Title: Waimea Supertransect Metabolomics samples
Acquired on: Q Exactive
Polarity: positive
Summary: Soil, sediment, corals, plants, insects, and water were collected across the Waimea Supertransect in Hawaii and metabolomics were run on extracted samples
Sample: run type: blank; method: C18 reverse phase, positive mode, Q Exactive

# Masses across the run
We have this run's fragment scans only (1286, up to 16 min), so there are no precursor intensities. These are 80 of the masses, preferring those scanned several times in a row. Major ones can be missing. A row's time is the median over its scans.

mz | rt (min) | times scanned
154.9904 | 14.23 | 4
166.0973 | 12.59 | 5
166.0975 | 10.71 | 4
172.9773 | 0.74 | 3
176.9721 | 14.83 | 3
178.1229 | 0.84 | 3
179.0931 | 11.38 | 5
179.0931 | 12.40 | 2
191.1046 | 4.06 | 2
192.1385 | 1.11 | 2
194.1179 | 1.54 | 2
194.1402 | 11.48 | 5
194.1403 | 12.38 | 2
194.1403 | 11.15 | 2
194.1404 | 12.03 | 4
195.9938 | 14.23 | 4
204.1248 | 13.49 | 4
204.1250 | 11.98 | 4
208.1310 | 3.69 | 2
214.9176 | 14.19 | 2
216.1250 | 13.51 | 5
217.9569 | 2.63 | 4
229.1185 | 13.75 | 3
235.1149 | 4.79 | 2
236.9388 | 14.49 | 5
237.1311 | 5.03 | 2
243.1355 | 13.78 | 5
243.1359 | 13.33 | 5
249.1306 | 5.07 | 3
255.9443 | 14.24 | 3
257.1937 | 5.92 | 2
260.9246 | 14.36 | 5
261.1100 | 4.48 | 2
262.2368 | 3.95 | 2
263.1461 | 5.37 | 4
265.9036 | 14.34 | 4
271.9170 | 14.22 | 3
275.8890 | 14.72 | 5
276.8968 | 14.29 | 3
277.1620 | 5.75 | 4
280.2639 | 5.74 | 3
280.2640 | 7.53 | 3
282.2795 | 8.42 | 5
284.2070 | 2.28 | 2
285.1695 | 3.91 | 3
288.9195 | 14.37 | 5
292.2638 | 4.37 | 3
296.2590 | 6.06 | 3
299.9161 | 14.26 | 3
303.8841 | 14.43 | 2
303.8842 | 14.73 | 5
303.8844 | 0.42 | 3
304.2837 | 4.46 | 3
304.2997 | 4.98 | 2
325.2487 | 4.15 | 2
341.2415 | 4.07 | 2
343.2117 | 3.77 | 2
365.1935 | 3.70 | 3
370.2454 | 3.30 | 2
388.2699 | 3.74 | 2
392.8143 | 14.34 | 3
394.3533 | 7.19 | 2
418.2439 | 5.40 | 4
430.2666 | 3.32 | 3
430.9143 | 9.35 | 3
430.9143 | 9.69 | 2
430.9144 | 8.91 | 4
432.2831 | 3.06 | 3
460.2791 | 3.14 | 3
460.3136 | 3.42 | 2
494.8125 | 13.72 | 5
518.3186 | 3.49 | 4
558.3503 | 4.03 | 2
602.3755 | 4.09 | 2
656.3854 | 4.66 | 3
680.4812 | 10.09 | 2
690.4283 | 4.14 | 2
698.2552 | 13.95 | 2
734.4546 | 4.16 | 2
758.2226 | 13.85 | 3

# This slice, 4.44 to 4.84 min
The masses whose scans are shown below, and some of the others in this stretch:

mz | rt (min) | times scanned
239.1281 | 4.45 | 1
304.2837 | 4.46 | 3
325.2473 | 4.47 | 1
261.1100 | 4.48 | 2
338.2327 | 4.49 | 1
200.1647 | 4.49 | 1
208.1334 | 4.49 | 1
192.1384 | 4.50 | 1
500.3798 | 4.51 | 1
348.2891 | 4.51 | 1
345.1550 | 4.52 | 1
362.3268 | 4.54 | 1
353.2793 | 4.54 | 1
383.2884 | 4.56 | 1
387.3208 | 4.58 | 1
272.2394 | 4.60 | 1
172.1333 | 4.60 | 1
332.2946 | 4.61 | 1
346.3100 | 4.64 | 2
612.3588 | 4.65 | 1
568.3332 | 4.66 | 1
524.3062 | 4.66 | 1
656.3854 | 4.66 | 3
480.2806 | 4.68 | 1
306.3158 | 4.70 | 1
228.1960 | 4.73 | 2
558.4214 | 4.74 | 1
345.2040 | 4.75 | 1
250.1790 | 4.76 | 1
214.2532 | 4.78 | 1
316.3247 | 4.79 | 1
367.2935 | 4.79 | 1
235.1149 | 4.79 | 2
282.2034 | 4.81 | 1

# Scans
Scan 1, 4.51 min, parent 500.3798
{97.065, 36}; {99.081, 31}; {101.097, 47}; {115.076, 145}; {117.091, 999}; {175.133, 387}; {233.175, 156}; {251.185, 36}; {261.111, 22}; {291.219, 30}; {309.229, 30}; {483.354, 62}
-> [M+NH4]+ of C24H50O9; best candidate, uncertain: PPG (8), CC(O)COC(C)COC(C)COC(C)COC(C)COC(C)COC(C)COC(C)CO. Class: Organooxygen compounds.
Structure candidates for C24H50O9 [M+NH4]+, most likely first: PPG (8), CC(O)COC(C)COC(C)COC(C)COC(C)COC(C)COC(C)COC(C)CO, p=0.66; OCCCOCCCOCCCOCCCOCCCOCCCOCCCOCCCO, p=0.05; CC(O)COC(C)COC(C)COC(C)COCC(C)OCC(C)OCC(C)OCC(C)O, p=0.04; something else, p=0.25
Assigned peaks: 101.097 C6H13O+; 115.076 C6H11O2+; 117.091 C6H13O2+; 175.133 C9H19O3+; 233.175 C12H25O4+; 483.354 C24H51O9+ loss of NH3

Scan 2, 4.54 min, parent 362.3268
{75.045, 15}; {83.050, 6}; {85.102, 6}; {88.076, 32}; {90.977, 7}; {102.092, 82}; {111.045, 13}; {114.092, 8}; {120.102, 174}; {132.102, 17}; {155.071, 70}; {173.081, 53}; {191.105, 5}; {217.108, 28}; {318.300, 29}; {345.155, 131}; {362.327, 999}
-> Ion C20H44NO4+, likely [M]+ of C20H44NO4; structure open.

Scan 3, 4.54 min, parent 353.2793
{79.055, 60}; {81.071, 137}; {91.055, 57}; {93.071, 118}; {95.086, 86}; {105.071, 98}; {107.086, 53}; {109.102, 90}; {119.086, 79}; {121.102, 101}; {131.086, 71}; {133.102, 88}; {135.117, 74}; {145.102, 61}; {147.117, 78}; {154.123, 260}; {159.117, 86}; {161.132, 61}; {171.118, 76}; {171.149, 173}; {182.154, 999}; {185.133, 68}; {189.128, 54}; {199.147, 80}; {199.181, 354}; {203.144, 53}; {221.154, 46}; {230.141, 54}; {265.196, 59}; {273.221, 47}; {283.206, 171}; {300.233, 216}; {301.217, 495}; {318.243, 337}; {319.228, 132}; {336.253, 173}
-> Mass differences fit NH3 to 336.253, H2O + NH3 to 318.243. Tentative formulas, best first: C20H37N2O3+ 0.73. The first would be C20H36N2O3 as [M+H]+. If C20H37N2O3+: peaks explained: 318.243 C20H32NO2+, 300.233 C20H30NO+, 221.154 C14H21O2+, 199.181 C11H23N2O+, 189.128 C13H17O+, 185.133 C14H17+, 182.154 C11H20NO+, 171.149 C9H19N2O+, 171.118 C13H15+, 159.117 C12H15+, 154.123 C9H16NO+, 147.117 C11H15+, 145.102 C11H13+, 135.117 C10H15+, 133.102 C10H13+, 131.086 C10H11+, 121.102 C9H13+, 119.086 C9H11+, 109.102 C8H13+, 107.086 C8H11+, 105.071 C8H9+, 95.086 C7H11+, 93.071 C7H9+, 91.055 C7H7+, 81.071 C6H9+, 79.055 C6H7+. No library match.

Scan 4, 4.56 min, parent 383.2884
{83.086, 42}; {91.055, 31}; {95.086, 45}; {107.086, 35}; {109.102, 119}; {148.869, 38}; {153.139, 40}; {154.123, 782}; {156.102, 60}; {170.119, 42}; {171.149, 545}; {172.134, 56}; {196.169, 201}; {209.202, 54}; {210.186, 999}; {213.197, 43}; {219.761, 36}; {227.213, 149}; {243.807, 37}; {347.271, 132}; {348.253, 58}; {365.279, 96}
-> Low-mass fragments fit 172.134 C9H18NO2+, 156.102 C8H14NO2+, 109.102 C8H13+. No confident formula. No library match.

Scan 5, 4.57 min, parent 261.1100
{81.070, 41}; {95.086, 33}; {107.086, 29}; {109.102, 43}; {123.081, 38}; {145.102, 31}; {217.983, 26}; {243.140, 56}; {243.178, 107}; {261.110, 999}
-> Ion C13H18NaO4+, likely [M+Na]+ of C13H18O4; structure open. This scan alone may not settle the call.
Assigned peaks: 81.070 C6H9+; 95.086 C7H11+; 107.086 C8H11+; 109.102 C8H13+; 123.081 C8H11O+; 145.102 C11H13+; 261.110 C13H18NaO4+ (precursor)

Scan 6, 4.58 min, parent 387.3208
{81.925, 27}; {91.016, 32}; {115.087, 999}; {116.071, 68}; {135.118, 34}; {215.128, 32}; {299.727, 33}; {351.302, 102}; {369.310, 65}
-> [M+H]+ of C21H42N2O4; a weak lead is 3-hydroxyhexadecanoyl ornithine, CCCCCCCCCCCCCC(O)CC(=O)NC(CCCN)C(=O)O or something close to it. Class: Carboxylic acids and derivatives.
Assigned peaks: 115.087 C5H11N2O+; 116.071 C5H10NO2+; 351.302 C21H39N2O2+ loss of 2 H2O

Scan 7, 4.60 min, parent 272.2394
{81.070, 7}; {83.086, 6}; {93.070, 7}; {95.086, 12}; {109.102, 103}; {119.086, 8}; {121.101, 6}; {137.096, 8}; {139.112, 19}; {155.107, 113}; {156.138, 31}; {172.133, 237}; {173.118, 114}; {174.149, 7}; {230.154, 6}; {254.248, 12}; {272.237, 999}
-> Low-mass fragments fit 109.102 C8H13+, 95.086 C7H11+. No confident formula. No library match.

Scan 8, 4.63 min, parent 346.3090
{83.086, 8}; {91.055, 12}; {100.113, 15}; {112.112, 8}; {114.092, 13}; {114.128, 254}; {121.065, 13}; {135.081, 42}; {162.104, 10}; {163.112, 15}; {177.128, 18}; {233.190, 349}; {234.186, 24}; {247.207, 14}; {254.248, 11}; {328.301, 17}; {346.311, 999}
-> Ion C23H40NO+, likely [M+H]+ of C23H39NO; structure open.
Assigned peaks: 100.113 C6H14N+; 114.128 C7H16N+; 135.081 C9H11O+; 163.112 C11H15O+; 177.128 C12H17O+; 233.190 C16H25O+; 234.186 C15H24NO+; 328.301 C23H38N+ loss of H2O; 346.311 C23H40NO+ (precursor)

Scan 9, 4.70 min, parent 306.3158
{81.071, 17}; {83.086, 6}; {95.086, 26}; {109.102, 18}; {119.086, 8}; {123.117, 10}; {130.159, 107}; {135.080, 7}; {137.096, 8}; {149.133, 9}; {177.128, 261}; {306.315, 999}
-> Low-mass fragments fit 130.159 C8H20N+, 109.102 C8H13+, 95.086 C7H11+, 81.071 C6H9+. No confident formula. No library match.

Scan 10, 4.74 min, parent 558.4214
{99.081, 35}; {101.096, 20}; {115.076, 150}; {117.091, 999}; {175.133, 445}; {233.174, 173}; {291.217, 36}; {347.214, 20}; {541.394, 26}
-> [M+NH4]+ of C27H56O10; best candidate, uncertain: PPG (9), CC(O)COC(C)COC(C)COC(C)COC(C)COC(C)COC(C)COC(C)COC(C)CO. Class: Organooxygen compounds.
Structure candidates for C27H56O10 [M+NH4]+, most likely first: PPG (9), CC(O)COC(C)COC(C)COC(C)COC(C)COC(C)COC(C)COC(C)COC(C)CO, p=0.56; something else, p=0.44
Assigned peaks: 115.076 C6H11O2+; 117.091 C6H13O2+; 175.133 C9H19O3+

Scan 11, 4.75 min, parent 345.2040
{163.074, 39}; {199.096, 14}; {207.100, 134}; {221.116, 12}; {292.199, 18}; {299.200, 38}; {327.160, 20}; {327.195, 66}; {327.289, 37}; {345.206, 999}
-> Tentative composition C19H30NaO4+.
Assigned peaks: 163.074 C8H12NaO2+; 199.096 C8H16NaO4+; 207.100 C10H16NaO3+; 221.116 C11H18NaO3+; 299.200 C18H28NaO2+ loss of CH2O2; 327.195 C19H28NaO3+ loss of H2O; 345.206 C19H30NaO4+ (precursor)

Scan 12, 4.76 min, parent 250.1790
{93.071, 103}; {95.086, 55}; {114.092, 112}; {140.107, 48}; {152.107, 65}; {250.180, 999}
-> Ion C13H25NNaO2+, likely [M+Na]+ of C13H25NO2; structure open. Another ion of the same compound would help confirm this.
Assigned peaks: 93.071 C7H9+; 95.086 C7H11+; 114.092 C6H12NO+; 140.107 C8H14NO+; 152.107 C9H14NO+; 250.180 C13H25NNaO2+ (precursor)

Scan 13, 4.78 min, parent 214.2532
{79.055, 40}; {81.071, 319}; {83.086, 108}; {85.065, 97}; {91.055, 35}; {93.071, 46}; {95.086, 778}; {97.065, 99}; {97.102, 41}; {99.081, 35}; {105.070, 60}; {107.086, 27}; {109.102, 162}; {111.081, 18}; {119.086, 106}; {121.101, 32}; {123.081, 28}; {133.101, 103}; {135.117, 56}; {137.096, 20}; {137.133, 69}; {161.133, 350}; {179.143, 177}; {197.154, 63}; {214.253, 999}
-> Tentative composition C14H32N+.

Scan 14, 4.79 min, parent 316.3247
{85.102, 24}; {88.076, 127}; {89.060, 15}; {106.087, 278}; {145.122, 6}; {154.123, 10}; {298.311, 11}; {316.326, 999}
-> Low-mass fragments fit 106.087 C4H12NO2+, 89.060 C4H9O2+, 88.076 C4H10NO+, 85.102 C6H13+. No confident formula. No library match.

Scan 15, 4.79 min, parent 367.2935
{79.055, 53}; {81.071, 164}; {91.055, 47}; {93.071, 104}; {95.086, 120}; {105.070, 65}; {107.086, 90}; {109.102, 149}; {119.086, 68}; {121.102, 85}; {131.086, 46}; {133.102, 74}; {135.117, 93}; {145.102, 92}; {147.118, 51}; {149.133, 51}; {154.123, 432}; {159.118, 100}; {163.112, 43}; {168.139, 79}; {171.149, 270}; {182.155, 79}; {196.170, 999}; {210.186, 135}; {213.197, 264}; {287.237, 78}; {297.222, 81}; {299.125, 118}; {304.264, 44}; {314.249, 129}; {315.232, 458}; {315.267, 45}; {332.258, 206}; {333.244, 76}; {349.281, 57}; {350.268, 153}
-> Mass differences fit NH3 to 350.268, H2O + NH3 to 332.258. Low-mass fragments fit 159.118 C12H15+, 149.133 C11H17+, 147.118 C11H15+, 145.102 C11H13+, 135.117 C10H15+, 133.102 C10H13+, 121.102 C9H13+, 119.086 C9H11+, 109.102 C8H13+, 107.086 C8H11+, 105.070 C8H9+, 95.086 C7H11+, 93.071 C7H9+, 81.071 C6H9+, 79.055 C6H7+. No confident formula. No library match.

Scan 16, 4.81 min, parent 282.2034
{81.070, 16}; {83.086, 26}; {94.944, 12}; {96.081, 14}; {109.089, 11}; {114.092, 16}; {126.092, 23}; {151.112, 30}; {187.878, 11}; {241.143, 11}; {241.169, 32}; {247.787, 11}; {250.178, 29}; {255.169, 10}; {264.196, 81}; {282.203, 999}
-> Mass differences fit CH4O to 250.178. Low-mass fragments fit 114.092 C6H12NO+, 83.086 C6H11+, 81.070 C6H9+. No confident formula. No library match.

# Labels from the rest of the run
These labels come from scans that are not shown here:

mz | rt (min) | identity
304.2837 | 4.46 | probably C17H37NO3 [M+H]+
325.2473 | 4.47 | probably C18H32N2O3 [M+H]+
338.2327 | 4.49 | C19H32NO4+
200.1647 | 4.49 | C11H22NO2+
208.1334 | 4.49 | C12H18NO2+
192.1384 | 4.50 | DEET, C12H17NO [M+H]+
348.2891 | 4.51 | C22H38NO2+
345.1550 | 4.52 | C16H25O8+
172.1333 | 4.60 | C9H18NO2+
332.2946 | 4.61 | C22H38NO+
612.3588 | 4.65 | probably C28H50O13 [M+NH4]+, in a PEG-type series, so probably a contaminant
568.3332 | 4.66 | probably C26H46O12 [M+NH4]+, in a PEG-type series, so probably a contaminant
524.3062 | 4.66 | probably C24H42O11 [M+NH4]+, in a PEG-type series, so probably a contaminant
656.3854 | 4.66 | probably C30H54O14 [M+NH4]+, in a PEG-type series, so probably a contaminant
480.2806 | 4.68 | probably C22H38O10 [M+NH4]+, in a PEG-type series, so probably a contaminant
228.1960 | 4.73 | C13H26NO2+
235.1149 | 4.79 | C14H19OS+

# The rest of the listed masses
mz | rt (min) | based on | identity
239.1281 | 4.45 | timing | probably [M+H]+ of the molecule that gives 261.1100 (C13H18O4)
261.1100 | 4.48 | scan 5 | probably C13H18O4 [M+Na]+
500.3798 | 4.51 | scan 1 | tentatively PPG (8), C24H50O9 [M+NH4]+, usually a lab contaminant
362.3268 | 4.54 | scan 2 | probably C20H44NO4 [M]+
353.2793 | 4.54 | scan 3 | not assigned
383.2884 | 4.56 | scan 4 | not assigned
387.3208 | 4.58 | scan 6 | tentatively 3-hydroxyhexadecanoyl ornithine or an isomer, C21H42N2O4 [M+H]+
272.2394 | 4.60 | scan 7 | not assigned
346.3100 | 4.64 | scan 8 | probably C23H39NO [M+H]+
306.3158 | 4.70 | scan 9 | not assigned
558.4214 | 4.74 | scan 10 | tentatively PPG (9), C27H56O10 [M+NH4]+, usually a lab contaminant
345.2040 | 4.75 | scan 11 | tentatively C19H30NaO4+
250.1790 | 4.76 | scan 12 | probably C13H25NO2 [M+Na]+
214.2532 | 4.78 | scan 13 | tentatively C14H32N+
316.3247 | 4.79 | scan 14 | not assigned
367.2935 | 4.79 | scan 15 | not assigned
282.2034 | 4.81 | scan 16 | not assigned

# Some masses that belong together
- At 4.48 min, 2 masses probably come from one molecule, C13H18O4: 261.1100 [M+Na]+ and 239.1281 [M+H]+.